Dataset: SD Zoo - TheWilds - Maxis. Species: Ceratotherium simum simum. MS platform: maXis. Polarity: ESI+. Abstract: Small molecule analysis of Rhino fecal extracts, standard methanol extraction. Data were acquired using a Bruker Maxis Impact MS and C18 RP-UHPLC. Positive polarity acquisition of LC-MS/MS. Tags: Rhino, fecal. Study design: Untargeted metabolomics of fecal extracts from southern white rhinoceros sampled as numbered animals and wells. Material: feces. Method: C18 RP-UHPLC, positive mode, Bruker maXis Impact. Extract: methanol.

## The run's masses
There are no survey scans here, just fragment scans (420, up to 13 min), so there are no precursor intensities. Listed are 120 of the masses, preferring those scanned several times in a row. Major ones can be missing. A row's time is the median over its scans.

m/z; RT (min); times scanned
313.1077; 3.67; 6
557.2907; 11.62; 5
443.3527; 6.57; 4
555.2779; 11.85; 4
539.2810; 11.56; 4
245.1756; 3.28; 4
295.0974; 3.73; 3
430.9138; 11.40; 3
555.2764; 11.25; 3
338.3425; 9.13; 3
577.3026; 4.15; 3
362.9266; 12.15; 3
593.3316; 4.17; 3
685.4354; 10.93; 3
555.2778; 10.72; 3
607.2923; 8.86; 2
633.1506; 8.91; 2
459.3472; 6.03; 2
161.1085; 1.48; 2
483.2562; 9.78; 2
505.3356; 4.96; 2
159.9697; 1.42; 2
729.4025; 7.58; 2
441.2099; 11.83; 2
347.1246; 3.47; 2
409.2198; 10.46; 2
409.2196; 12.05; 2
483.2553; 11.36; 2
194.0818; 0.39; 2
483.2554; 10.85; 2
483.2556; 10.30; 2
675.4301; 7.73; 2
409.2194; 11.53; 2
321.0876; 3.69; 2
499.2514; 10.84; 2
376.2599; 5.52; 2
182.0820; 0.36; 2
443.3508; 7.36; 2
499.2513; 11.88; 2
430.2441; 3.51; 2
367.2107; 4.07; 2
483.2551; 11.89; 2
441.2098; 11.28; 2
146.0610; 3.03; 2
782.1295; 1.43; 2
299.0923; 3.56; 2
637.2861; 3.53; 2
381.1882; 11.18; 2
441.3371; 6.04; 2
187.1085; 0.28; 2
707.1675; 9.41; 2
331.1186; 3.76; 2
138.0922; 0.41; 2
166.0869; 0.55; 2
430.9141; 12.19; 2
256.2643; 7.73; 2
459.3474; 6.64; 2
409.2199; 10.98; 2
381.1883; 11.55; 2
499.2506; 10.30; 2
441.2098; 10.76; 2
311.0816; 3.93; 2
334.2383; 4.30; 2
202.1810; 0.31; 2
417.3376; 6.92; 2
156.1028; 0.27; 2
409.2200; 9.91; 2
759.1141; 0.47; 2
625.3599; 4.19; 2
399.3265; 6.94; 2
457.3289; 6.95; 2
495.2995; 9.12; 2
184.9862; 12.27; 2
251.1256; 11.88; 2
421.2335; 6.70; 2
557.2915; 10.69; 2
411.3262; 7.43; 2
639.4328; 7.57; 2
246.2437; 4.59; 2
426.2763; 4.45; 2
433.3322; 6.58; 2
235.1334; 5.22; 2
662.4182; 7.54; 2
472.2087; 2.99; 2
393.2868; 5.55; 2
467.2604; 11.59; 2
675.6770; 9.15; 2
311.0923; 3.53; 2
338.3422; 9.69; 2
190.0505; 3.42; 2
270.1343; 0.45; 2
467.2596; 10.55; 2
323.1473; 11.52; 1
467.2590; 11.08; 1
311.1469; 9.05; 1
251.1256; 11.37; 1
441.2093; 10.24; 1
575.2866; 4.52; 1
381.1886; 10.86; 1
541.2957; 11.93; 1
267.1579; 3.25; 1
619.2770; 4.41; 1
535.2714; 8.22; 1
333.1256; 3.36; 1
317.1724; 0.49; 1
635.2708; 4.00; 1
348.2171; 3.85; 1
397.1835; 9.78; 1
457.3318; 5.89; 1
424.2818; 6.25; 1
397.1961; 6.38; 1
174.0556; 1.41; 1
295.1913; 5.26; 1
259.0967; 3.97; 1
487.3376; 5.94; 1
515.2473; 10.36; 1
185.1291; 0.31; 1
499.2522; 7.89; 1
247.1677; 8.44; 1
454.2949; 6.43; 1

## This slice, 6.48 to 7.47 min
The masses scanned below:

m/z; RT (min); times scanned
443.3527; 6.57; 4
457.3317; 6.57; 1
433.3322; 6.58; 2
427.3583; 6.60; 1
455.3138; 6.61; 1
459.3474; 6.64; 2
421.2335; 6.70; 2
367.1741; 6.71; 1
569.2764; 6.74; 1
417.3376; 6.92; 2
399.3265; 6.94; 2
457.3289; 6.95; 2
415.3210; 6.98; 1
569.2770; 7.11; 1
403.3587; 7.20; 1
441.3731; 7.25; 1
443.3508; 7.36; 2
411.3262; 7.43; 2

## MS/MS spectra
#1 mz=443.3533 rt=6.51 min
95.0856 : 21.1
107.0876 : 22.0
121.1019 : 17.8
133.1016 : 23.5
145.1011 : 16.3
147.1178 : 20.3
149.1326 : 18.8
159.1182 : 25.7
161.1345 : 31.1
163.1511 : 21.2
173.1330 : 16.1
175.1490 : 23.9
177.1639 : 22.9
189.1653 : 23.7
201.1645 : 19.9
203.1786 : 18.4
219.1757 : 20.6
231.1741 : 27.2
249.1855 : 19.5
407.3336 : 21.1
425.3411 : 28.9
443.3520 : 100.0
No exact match. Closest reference: Soyaspongenol C, CC1(C)C=CC2(C)CCC3(C)C(=CCC4C5(C)CCC(O)C(C)(CO)C5CCC43C)C2C1 ([M+H]+ 441.3727), shifted by +1.9793 (+O -CH2). That gives C29H46O3 ([M+H]+). The link is tentative.
Fragment ions:
- m/z 95.0856 C7H11+
- m/z 107.0876 C8H11+
- m/z 121.1019 C9H13+
- m/z 133.1016 C10H13+
- m/z 145.1011 C11H13+
- m/z 147.1178 C11H15+
- m/z 149.1326 C11H17+
- m/z 159.1182 C12H15+
- m/z 161.1345 C12H17+
- m/z 173.1330 C13H17+
- m/z 175.1490 C13H19+
- m/z 177.1639 C13H21+
- m/z 189.1653 C14H21+
- m/z 201.1645 C15H21+
- m/z 203.1786 C15H23+
- m/z 219.1757 C15H23O+
- m/z 231.1741 C16H23O+
- m/z 249.1855 C16H25O2+
- m/z 425.3411 C29H45O2+
- m/z 443.3520 C29H47O3+ precursor

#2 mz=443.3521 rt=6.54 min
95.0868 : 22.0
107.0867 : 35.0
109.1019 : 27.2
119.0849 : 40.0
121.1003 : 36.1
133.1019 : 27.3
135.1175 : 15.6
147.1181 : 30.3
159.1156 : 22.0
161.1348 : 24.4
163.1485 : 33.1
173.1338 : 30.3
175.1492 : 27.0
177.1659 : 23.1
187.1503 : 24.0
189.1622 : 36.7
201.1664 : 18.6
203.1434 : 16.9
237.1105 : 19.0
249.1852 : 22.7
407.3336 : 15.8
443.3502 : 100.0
Composition C29H47O3+; not identified further.
Fragment ions:
- m/z 95.0868 C7H11+
- m/z 107.0867 C8H11+
- m/z 109.1019 C8H13+
- m/z 119.0849 C9H11+
- m/z 121.1003 C9H13+
- m/z 133.1019 C10H13+
- m/z 135.1175 C10H15+
- m/z 147.1181 C11H15+
- m/z 161.1348 C12H17+
- m/z 163.1485 C12H19+
- m/z 173.1338 C13H17+
- m/z 175.1492 C13H19+
- m/z 177.1659 C13H21+
- m/z 187.1503 C14H19+
- m/z 201.1664 C15H21+
- m/z 203.1434 C14H19O+
- m/z 249.1852 C16H25O2+
- m/z 407.3336 C29H43O+
- m/z 443.3502 C29H47O3+ precursor

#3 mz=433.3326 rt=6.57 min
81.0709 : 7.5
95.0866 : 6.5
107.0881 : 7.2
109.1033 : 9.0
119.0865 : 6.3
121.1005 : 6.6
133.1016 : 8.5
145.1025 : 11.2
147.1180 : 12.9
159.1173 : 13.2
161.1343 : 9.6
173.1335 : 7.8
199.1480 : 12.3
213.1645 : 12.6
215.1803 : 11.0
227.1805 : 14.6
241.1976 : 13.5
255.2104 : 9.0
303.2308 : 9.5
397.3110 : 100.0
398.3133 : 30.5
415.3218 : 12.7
[M+H-H2O]+, C27H46O5, C12C(O)CC3CC(O)CCC3(C)C1CC(O)C1(C)C(C(C)CCCC(C)C(=O)O)CCC21, trihydroxycholestanoic acid [level 2]. (Steroids and steroid derivatives).
Fragment ions:
- m/z 95.0866 C7H11+
- m/z 109.1033 C8H13+
- m/z 119.0865 C9H11+
- m/z 121.1005 C9H13+
- m/z 133.1016 C10H13+
- m/z 145.1025 C11H13+
- m/z 147.1180 C11H15+
- m/z 159.1173 C12H15+
- m/z 161.1343 C12H17+
- m/z 173.1335 C13H17+
- m/z 199.1480 C15H19+
- m/z 213.1645 C16H21+
- m/z 215.1803 C16H23+
- m/z 227.1805 C17H23+
- m/z 241.1976 C18H25+
- m/z 255.2104 C19H27+
- m/z 303.2308 C20H31O2+
- m/z 397.3110 C27H41O2+
- m/z 415.3218 C27H43O3+

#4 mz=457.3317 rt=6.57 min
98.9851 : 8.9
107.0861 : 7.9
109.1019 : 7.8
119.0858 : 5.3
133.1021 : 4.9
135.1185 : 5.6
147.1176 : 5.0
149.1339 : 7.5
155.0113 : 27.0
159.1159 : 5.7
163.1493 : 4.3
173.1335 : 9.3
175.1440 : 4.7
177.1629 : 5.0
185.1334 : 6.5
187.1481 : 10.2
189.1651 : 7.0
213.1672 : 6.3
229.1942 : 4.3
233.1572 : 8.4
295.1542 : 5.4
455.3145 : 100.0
Composition C29H45O4+; not identified further. A better scan would help confirm this.

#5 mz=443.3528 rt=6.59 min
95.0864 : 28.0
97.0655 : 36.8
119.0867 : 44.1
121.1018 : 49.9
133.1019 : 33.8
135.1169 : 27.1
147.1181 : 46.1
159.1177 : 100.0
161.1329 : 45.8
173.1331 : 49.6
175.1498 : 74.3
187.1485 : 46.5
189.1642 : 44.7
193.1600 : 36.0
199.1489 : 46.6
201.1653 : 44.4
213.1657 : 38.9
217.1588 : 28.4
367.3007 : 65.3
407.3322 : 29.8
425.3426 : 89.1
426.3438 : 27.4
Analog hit: a known compound | C=C(C)C1CCC2(C(=O)O)CCC3(C)C(CCC4C5(C)CCC(=O)C(C)(C)C5C(O)CC43C)C12 | [M+H]+ | delta -27.9949 | -CO. Likely C29H46O3, observed as [M+H]+. Treat the relationship as a lead only.
Fragment ions:
- m/z 95.0864 C7H11+
- m/z 119.0867 C9H11+
- m/z 121.1018 C9H13+
- m/z 133.1019 C10H13+
- m/z 135.1169 C10H15+
- m/z 147.1181 C11H15+
- m/z 159.1177 C12H15+
- m/z 161.1329 C12H17+
- m/z 173.1331 C13H17+
- m/z 175.1498 C13H19+
- m/z 187.1485 C14H19+
- m/z 189.1642 C14H21+
- m/z 193.1600 C13H21O+
- m/z 199.1489 C15H19+
- m/z 201.1653 C15H21+
- m/z 213.1657 C16H21+
- m/z 217.1588 C15H21O+
- m/z 407.3322 C29H43O+
- m/z 425.3426 C29H45O2+

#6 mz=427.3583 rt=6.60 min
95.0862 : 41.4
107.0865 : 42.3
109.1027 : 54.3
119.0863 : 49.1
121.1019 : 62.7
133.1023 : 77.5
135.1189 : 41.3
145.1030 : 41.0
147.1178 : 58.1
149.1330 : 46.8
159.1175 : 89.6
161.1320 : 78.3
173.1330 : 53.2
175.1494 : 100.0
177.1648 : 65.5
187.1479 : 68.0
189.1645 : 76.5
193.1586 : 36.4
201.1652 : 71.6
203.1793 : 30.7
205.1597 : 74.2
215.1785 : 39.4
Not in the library, but it fragments like Soyaspongenol C (CC1(C)C=CC2(C)CCC3(C)C(=CCC4C5(C)CCC(O)C(C)(CO)C5CCC43C)C2C1) offset by -14.0157 = -CH2. That gives C29H46O2 ([M+H]+). Probably one CH2 fewer (demethylated form or lower homolog); the site is not known. The formula is firmer than the structure.
Fragment ions:
- m/z 95.0862 C7H11+
- m/z 107.0865 C8H11+
- m/z 109.1027 C8H13+
- m/z 119.0863 C9H11+
- m/z 121.1019 C9H13+
- m/z 133.1023 C10H13+
- m/z 135.1189 C10H15+
- m/z 145.1030 C11H13+
- m/z 147.1178 C11H15+
- m/z 149.1330 C11H17+
- m/z 159.1175 C12H15+
- m/z 161.1320 C12H17+
- m/z 173.1330 C13H17+
- m/z 175.1494 C13H19+
- m/z 177.1648 C13H21+
- m/z 187.1479 C14H19+
- m/z 189.1645 C14H21+
- m/z 201.1652 C15H21+
- m/z 203.1793 C15H23+
- m/z 205.1597 C14H21O+
- m/z 215.1785 C16H23+

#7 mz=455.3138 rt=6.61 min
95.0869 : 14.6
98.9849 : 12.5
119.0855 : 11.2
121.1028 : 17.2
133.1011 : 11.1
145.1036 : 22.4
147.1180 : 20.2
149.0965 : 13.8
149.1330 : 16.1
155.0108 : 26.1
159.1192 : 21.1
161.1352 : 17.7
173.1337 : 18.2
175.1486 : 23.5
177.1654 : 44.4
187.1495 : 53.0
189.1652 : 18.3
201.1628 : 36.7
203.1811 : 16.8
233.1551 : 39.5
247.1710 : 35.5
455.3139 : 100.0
Tentative composition C27H44NaO4+. A better scan would help confirm this.
Fragment ions:
- m/z 95.0869 C7H11+
- m/z 121.1028 C9H13+
- m/z 145.1036 C11H13+
- m/z 147.1180 C11H15+
- m/z 149.0965 C10H13O+
- m/z 149.1330 C11H17+
- m/z 159.1192 C12H15+
- m/z 161.1352 C12H17+
- m/z 173.1337 C13H17+
- m/z 177.1654 C13H21+
- m/z 187.1495 C14H19+
- m/z 189.1652 C14H21+
- m/z 203.1811 C15H23+
- m/z 455.3139 C27H44NaO4+ precursor
Ranked candidates for C27H44O4 [M+Na]+:
- Calcitetrol, C=C1C(=CC=C2CCCC3(C)C2CCC3C(C)CCC(O)C(C)(C)O)CC(O)CC1O, p=0.14
- none of these, p=0.86

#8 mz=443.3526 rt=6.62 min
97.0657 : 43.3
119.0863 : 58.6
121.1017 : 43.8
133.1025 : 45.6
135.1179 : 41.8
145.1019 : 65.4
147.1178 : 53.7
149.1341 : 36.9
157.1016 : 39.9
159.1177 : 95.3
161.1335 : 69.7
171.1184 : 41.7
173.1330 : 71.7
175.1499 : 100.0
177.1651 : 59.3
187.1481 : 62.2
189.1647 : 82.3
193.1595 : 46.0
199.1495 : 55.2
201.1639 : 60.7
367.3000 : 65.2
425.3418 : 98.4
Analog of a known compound (C=C(C)C1CCC2(C(=O)O)CCC3(C)C(CCC4C5(C)CCC(=O)C(C)(C)C5C(O)CC43C)C12); mass difference -27.9949, -CO. Likely C29H46O3, observed as [M+H]+. Treat the relationship as a lead only.
Fragment ions:
- m/z 119.0863 C9H11+
- m/z 121.1017 C9H13+
- m/z 133.1025 C10H13+
- m/z 135.1179 C10H15+
- m/z 145.1019 C11H13+
- m/z 147.1178 C11H15+
- m/z 149.1341 C11H17+
- m/z 157.1016 C12H13+
- m/z 159.1177 C12H15+
- m/z 161.1335 C12H17+
- m/z 171.1184 C13H15+
- m/z 173.1330 C13H17+
- m/z 175.1499 C13H19+
- m/z 177.1651 C13H21+
- m/z 187.1481 C14H19+
- m/z 189.1647 C14H21+
- m/z 193.1595 C13H21O+
- m/z 199.1495 C15H19+
- m/z 201.1639 C15H21+
- m/z 425.3418 C29H45O2+

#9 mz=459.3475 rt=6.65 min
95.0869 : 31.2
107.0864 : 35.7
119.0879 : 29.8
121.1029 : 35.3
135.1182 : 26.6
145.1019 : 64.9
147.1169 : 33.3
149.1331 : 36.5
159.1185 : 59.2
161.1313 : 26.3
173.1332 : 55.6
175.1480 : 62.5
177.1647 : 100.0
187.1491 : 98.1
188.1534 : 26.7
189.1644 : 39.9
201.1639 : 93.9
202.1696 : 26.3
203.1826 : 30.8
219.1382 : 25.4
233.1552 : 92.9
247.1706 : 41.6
C29H47O4+; most likely C29H46O4 as [M+H]+. No structure assigned. Class: Prenol lipids.
Fragment ions:
- m/z 95.0869 C7H11+
- m/z 107.0864 C8H11+
- m/z 119.0879 C9H11+
- m/z 121.1029 C9H13+
- m/z 135.1182 C10H15+
- m/z 145.1019 C11H13+
- m/z 147.1169 C11H15+
- m/z 149.1331 C11H17+
- m/z 159.1185 C12H15+
- m/z 173.1332 C13H17+
- m/z 175.1480 C13H19+
- m/z 177.1647 C13H21+
- m/z 187.1491 C14H19+
- m/z 189.1644 C14H21+
- m/z 201.1639 C15H21+
- m/z 203.1826 C15H23+
- m/z 219.1382 C14H19O2+
- m/z 233.1552 C15H21O2+
- m/z 247.1706 C16H23O2+

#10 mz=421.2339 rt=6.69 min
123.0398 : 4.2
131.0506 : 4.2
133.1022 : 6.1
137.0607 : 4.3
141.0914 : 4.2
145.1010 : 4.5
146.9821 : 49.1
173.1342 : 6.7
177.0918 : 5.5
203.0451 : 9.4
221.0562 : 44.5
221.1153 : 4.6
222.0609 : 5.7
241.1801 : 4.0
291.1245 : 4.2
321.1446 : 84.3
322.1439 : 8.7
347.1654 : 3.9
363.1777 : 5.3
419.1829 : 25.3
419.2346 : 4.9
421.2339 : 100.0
C18H39NaO7P+; most likely C18H39O7P as [M+Na]+. No structure assigned. Class: Organic phosphoric acids and derivatives.
Fragment ions:
- m/z 131.0506 C9H7O+
- m/z 133.1022 C10H13+
- m/z 137.0607 C8H9O2+
- m/z 141.0914 C8H13O2+
- m/z 146.9821 C2H5NaO4P+
- m/z 173.1342 C13H17+
- m/z 177.0918 C11H13O2+
- m/z 203.0451 C6H13NaO4P+
- m/z 221.0562 C6H15NaO5P+
- m/z 321.1446 C12H27NaO6P+
- m/z 421.2339 C18H39NaO7P+ precursor
Ranked candidates for C18H39O7P [M+Na]+:
- Tri(butoxyethyl)phosphate, CCCCOCCOP(=O)(OCCOCCCC)OCCOCCCC, p=0.16
- none of these, p=0.84

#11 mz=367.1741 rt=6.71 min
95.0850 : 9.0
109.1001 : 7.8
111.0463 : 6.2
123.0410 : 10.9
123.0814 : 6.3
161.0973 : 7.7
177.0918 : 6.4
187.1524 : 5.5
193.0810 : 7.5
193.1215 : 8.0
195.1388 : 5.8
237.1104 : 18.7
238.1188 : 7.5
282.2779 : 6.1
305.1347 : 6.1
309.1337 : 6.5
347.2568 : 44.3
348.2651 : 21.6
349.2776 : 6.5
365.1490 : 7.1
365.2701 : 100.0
Tentative composition C17H28NaO7+. The call may need more than this one scan. Much of the strong signal is not assigned to this ion.

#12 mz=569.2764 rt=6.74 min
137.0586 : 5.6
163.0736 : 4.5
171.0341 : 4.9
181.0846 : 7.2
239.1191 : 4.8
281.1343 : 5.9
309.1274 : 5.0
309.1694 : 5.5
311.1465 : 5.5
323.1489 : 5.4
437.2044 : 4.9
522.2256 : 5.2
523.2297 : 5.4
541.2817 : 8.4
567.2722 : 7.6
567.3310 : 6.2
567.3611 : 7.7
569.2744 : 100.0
Tentative composition C33H37N4O5+. A better scan would help confirm this.
Fragment ions:
- m/z 163.0736 C5H11N2O4+
- m/z 181.0846 C5H13N2O5+
- m/z 239.1191 C15H15N2O+
- m/z 281.1343 C22H17+
- m/z 309.1694 C17H25O5+
- m/z 311.1465 C23H19O+
- m/z 523.2297 C32H31N2O5+
- m/z 541.2817 C32H37N4O4+
- m/z 569.2744 C33H37N4O5+ precursor
Ranked candidates for C33H36N4O5 [M+H]+:
- C=CC1C2=Cc3[nH]c(c(CCC(=O)O)c3C)C=c3[nH]c(c(C)c3CCC(=O)O)=Cc3[nH]c(c(=CO)c3C)=CC(=C1C)N2, p=0.18
- CCC1(C)C(=O)c2cc3[nH]c(cc4nc(c5c6[nH]c(cc1n2)c(C)c6C(=O)C5)C(CCC(=O)OC)C4C)c(C)c3CO, p=0.03
- none of these, p=0.79

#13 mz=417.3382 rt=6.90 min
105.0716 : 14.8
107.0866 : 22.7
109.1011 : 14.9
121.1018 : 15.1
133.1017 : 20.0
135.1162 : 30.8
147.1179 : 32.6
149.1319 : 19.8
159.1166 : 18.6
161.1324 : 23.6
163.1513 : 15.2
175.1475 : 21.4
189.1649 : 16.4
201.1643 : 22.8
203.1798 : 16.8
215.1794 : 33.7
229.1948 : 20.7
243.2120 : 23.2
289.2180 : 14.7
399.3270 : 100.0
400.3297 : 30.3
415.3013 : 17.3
Composition C27H45O3+; not identified further. Class: Steroids and steroid derivatives.
Fragment ions:
- m/z 105.0716 C8H9+
- m/z 107.0866 C8H11+
- m/z 109.1011 C8H13+
- m/z 121.1018 C9H13+
- m/z 133.1017 C10H13+
- m/z 135.1162 C10H15+
- m/z 147.1179 C11H15+
- m/z 149.1319 C11H17+
- m/z 159.1166 C12H15+
- m/z 161.1324 C12H17+
- m/z 175.1475 C13H19+
- m/z 189.1649 C14H21+
- m/z 201.1643 C15H21+
- m/z 203.1798 C15H23+
- m/z 215.1794 C16H23+
- m/z 229.1948 C17H25+
- m/z 243.2120 C18H27+
- m/z 289.2180 C19H29O2+
- m/z 399.3270 C27H43O2+

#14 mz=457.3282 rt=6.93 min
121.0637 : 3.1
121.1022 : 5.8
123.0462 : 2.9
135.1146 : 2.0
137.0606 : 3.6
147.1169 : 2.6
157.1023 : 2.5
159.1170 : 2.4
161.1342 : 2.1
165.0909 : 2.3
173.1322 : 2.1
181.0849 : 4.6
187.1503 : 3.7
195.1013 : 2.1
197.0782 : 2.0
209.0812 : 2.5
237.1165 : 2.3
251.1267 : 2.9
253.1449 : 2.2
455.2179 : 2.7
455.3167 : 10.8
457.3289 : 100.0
Tentative composition C27H46NaO4+. A better scan would help confirm this.
Fragment ions:
- m/z 121.0637 C6H10NaO+
- m/z 121.1022 C9H13+
- m/z 137.0606 C8H9O2+
- m/z 157.1023 C12H13+
- m/z 161.1342 C12H17+
- m/z 181.0849 C8H14NaO3+
- m/z 187.1503 C14H19+
- m/z 197.0782 C8H14NaO4+
- m/z 457.3289 C27H46NaO4+ precursor

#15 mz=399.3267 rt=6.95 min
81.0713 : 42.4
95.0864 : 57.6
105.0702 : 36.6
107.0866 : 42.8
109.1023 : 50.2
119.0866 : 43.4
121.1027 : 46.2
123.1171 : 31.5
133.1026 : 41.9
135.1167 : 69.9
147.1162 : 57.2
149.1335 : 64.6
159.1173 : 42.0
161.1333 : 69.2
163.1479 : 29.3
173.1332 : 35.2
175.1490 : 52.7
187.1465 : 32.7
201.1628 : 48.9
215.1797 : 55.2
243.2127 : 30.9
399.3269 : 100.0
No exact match. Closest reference: ChenoDeoxyCholic acid, CC(CCC(=O)O)C1CCC2C3C(O)CC4CC(O)CCC4(C)C3CCC12C ([M+H-2H2O]+ 357.2788), shifted by +42.0470 (+C3H6). Ion formula C27H43O2+. The link is tentative.
Fragment ions:
- m/z 81.0713 C6H9+
- m/z 95.0864 C7H11+
- m/z 105.0702 C8H9+
- m/z 107.0866 C8H11+
- m/z 109.1023 C8H13+
- m/z 119.0866 C9H11+
- m/z 121.1027 C9H13+
- m/z 123.1171 C9H15+
- m/z 133.1026 C10H13+
- m/z 135.1167 C10H15+
- m/z 147.1162 C11H15+
- m/z 149.1335 C11H17+
- m/z 159.1173 C12H15+
- m/z 161.1333 C12H17+
- m/z 163.1479 C12H19+
- m/z 173.1332 C13H17+
- m/z 175.1490 C13H19+
- m/z 215.1797 C16H23+
- m/z 243.2127 C18H27+
- m/z 399.3269 C27H43O2+ precursor

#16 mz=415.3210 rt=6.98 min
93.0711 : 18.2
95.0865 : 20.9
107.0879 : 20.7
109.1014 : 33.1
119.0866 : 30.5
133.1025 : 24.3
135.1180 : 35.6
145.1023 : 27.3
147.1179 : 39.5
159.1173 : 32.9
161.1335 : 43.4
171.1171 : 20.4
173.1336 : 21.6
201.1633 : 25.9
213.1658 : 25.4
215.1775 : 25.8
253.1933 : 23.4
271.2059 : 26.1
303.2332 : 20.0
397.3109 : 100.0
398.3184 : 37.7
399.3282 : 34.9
Composition C27H43O3+; not identified further. Class: Steroids and steroid derivatives.
Fragment ions:
- m/z 93.0711 C7H9+
- m/z 95.0865 C7H11+
- m/z 107.0879 C8H11+
- m/z 109.1014 C8H13+
- m/z 119.0866 C9H11+
- m/z 133.1025 C10H13+
- m/z 135.1180 C10H15+
- m/z 145.1023 C11H13+
- m/z 147.1179 C11H15+
- m/z 159.1173 C12H15+
- m/z 161.1335 C12H17+
- m/z 171.1171 C13H15+
- m/z 173.1336 C13H17+
- m/z 201.1633 C15H21+
- m/z 213.1658 C16H21+
- m/z 271.2059 C19H27O+
- m/z 303.2332 C20H31O2+
- m/z 397.3109 C27H41O2+

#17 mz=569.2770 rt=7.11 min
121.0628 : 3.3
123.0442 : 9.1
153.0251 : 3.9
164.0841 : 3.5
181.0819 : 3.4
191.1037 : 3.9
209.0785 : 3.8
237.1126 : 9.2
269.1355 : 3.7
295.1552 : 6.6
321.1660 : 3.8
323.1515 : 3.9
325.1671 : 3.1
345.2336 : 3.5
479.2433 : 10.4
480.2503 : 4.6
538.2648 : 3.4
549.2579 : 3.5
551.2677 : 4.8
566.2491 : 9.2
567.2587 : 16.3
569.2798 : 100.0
Tentative composition C33H37N4O5+. A better scan would help confirm this.
Fragment ions:
- m/z 121.0628 C3H9N2O3+
- m/z 181.0819 C5H13N2O5+
- m/z 191.1037 C7H15N2O4+
- m/z 269.1355 C21H17+
- m/z 321.1660 C25H21+
- m/z 323.1515 C18H19N4O2+
- m/z 325.1671 C18H21N4O2+
- m/z 480.2503 C27H34N3O5+
- m/z 551.2677 C33H35N4O4+
- m/z 569.2798 C33H37N4O5+ precursor

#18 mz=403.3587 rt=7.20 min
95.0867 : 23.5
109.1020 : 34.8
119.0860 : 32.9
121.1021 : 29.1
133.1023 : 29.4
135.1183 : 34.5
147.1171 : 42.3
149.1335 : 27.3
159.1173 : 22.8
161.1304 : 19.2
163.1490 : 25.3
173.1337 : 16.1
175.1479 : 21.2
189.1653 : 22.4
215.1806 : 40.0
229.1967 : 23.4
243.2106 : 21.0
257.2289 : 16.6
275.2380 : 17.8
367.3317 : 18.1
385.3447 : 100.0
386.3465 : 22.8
Composition C27H47O2+; not identified further. Class: Steroids and steroid derivatives.
Fragment ions:
- m/z 95.0867 C7H11+
- m/z 109.1020 C8H13+
- m/z 119.0860 C9H11+
- m/z 121.1021 C9H13+
- m/z 133.1023 C10H13+
- m/z 135.1183 C10H15+
- m/z 147.1171 C11H15+
- m/z 149.1335 C11H17+
- m/z 159.1173 C12H15+
- m/z 163.1490 C12H19+
- m/z 173.1337 C13H17+
- m/z 175.1479 C13H19+
- m/z 189.1653 C14H21+
- m/z 215.1806 C16H23+
- m/z 229.1967 C17H25+
- m/z 243.2106 C18H27+
- m/z 257.2289 C19H29+
- m/z 275.2380 C19H31O+
Ranked candidates:
- CC(CO)CCCC(C)C1CCC2C3CCC4CC(O)CCC4(C)C3CC(O)C12C as [M+H-H2O]+ (in silico), p=0.06
- 26-hydroxycholesterol, CC(CO)CCCC(C)C1CCC2C3CC=C4CC(O)CCC4(C)C3CCC12C as [M+H]+, p=0.04
- CC(CO)CCCC(C)C1CCC2C3CC(O)C4CC(O)CCC4(C)C3CCC12C as [M+H-H2O]+, p=0.04
- none of these, p=0.86

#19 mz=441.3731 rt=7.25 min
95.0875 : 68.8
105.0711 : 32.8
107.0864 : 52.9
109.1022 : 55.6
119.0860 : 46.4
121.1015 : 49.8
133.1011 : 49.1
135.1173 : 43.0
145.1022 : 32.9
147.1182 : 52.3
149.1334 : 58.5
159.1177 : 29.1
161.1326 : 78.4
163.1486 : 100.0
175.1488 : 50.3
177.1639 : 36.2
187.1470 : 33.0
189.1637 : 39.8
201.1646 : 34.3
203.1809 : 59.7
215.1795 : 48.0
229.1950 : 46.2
C30H48O2, seen as [M+H]+. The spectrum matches Soyaspongenol C, CC1(C)C=CC2(C)CCC3(C)C(=CCC4C5(C)CCC(O)C(C)(CO)C5CCC43C)C2C1 (MSI level 2). (Lipids and lipid-like molecules > Prenol lipids).
Fragment ions:
- m/z 95.0875 C7H11+
- m/z 105.0711 C8H9+
- m/z 107.0864 C8H11+
- m/z 109.1022 C8H13+
- m/z 119.0860 C9H11+
- m/z 121.1015 C9H13+
- m/z 133.1011 C10H13+
- m/z 135.1173 C10H15+
- m/z 145.1022 C11H13+
- m/z 147.1182 C11H15+
- m/z 149.1334 C11H17+
- m/z 159.1177 C12H15+
- m/z 161.1326 C12H17+
- m/z 163.1486 C12H19+
- m/z 175.1488 C13H19+
- m/z 177.1639 C13H21+
- m/z 189.1637 C14H21+
- m/z 201.1646 C15H21+
- m/z 203.1809 C15H23+
- m/z 215.1795 C16H23+
- m/z 229.1950 C17H25+

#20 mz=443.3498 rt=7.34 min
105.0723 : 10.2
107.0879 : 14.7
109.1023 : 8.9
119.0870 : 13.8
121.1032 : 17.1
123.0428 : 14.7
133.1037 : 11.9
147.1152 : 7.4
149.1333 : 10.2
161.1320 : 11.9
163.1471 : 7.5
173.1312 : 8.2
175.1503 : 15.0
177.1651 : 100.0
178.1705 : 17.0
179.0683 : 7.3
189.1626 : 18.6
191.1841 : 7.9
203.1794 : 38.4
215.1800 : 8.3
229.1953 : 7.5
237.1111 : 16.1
C29H47O3+; most likely C29H46O3 as [M+H]+. No structure assigned. Class: Prenol lipids.
Fragment ions:
- m/z 107.0879 C8H11+
- m/z 109.1023 C8H13+
- m/z 119.0870 C9H11+
- m/z 121.1032 C9H13+
- m/z 133.1037 C10H13+
- m/z 149.1333 C11H17+
- m/z 161.1320 C12H17+
- m/z 175.1503 C13H19+
- m/z 177.1651 C13H21+
- m/z 203.1794 C15H23+
- m/z 215.1800 C16H23+
- m/z 229.1953 C17H25+

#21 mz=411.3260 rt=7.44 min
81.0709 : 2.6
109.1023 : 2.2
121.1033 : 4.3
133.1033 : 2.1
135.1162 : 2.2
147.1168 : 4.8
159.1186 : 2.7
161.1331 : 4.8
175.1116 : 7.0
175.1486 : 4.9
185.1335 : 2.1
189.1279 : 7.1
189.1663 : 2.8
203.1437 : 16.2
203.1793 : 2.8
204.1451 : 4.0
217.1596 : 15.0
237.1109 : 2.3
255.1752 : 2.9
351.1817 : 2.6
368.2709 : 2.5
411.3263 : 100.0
Composition C28H43O2+; not identified further.
Fragment ions:
- m/z 81.0709 C6H9+
- m/z 109.1023 C8H13+
- m/z 121.1033 C9H13+
- m/z 133.1033 C10H13+
- m/z 135.1162 C10H15+
- m/z 147.1168 C11H15+
- m/z 159.1186 C12H15+
- m/z 161.1331 C12H17+
- m/z 175.1116 C12H15O+
- m/z 175.1486 C13H19+
- m/z 185.1335 C14H17+
- m/z 189.1279 C13H17O+
- m/z 189.1663 C14H21+
- m/z 203.1437 C14H19O+
- m/z 203.1793 C15H23+
- m/z 217.1596 C15H21O+
- m/z 255.1752 C18H23O+
- m/z 411.3263 C28H43O2+ precursor

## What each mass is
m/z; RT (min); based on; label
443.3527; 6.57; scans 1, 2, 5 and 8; probably C29H46O3 [M+H]+
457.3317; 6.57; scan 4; probably C29H45O4+
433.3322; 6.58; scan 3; putatively trihydroxycholestanoic acid, C27H46O5 [M+H-H2O]+
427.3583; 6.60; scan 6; probably C29H46O2 [M+H]+
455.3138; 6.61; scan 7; tentatively C27H44NaO4+
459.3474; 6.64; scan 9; probably C29H46O4 [M+H]+
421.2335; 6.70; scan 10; probably C18H39O7P [M+Na]+
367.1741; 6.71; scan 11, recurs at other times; tentatively C17H28NaO7+ (the spectrum may be mixed) (perhaps background, or a peak's tail)
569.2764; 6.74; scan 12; tentatively C33H37N4O5+
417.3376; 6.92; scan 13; C27H45O3+
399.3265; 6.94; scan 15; C27H43O2+
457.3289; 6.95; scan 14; tentatively C27H46NaO4+
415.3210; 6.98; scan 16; C27H43O3+
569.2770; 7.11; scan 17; tentatively C33H37N4O5+
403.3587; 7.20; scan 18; C27H47O2+
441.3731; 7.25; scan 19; putatively Soyaspongenol C, C30H48O2 [M+H]+
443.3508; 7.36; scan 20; probably C29H46O3 [M+H]+
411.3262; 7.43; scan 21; C28H43O2+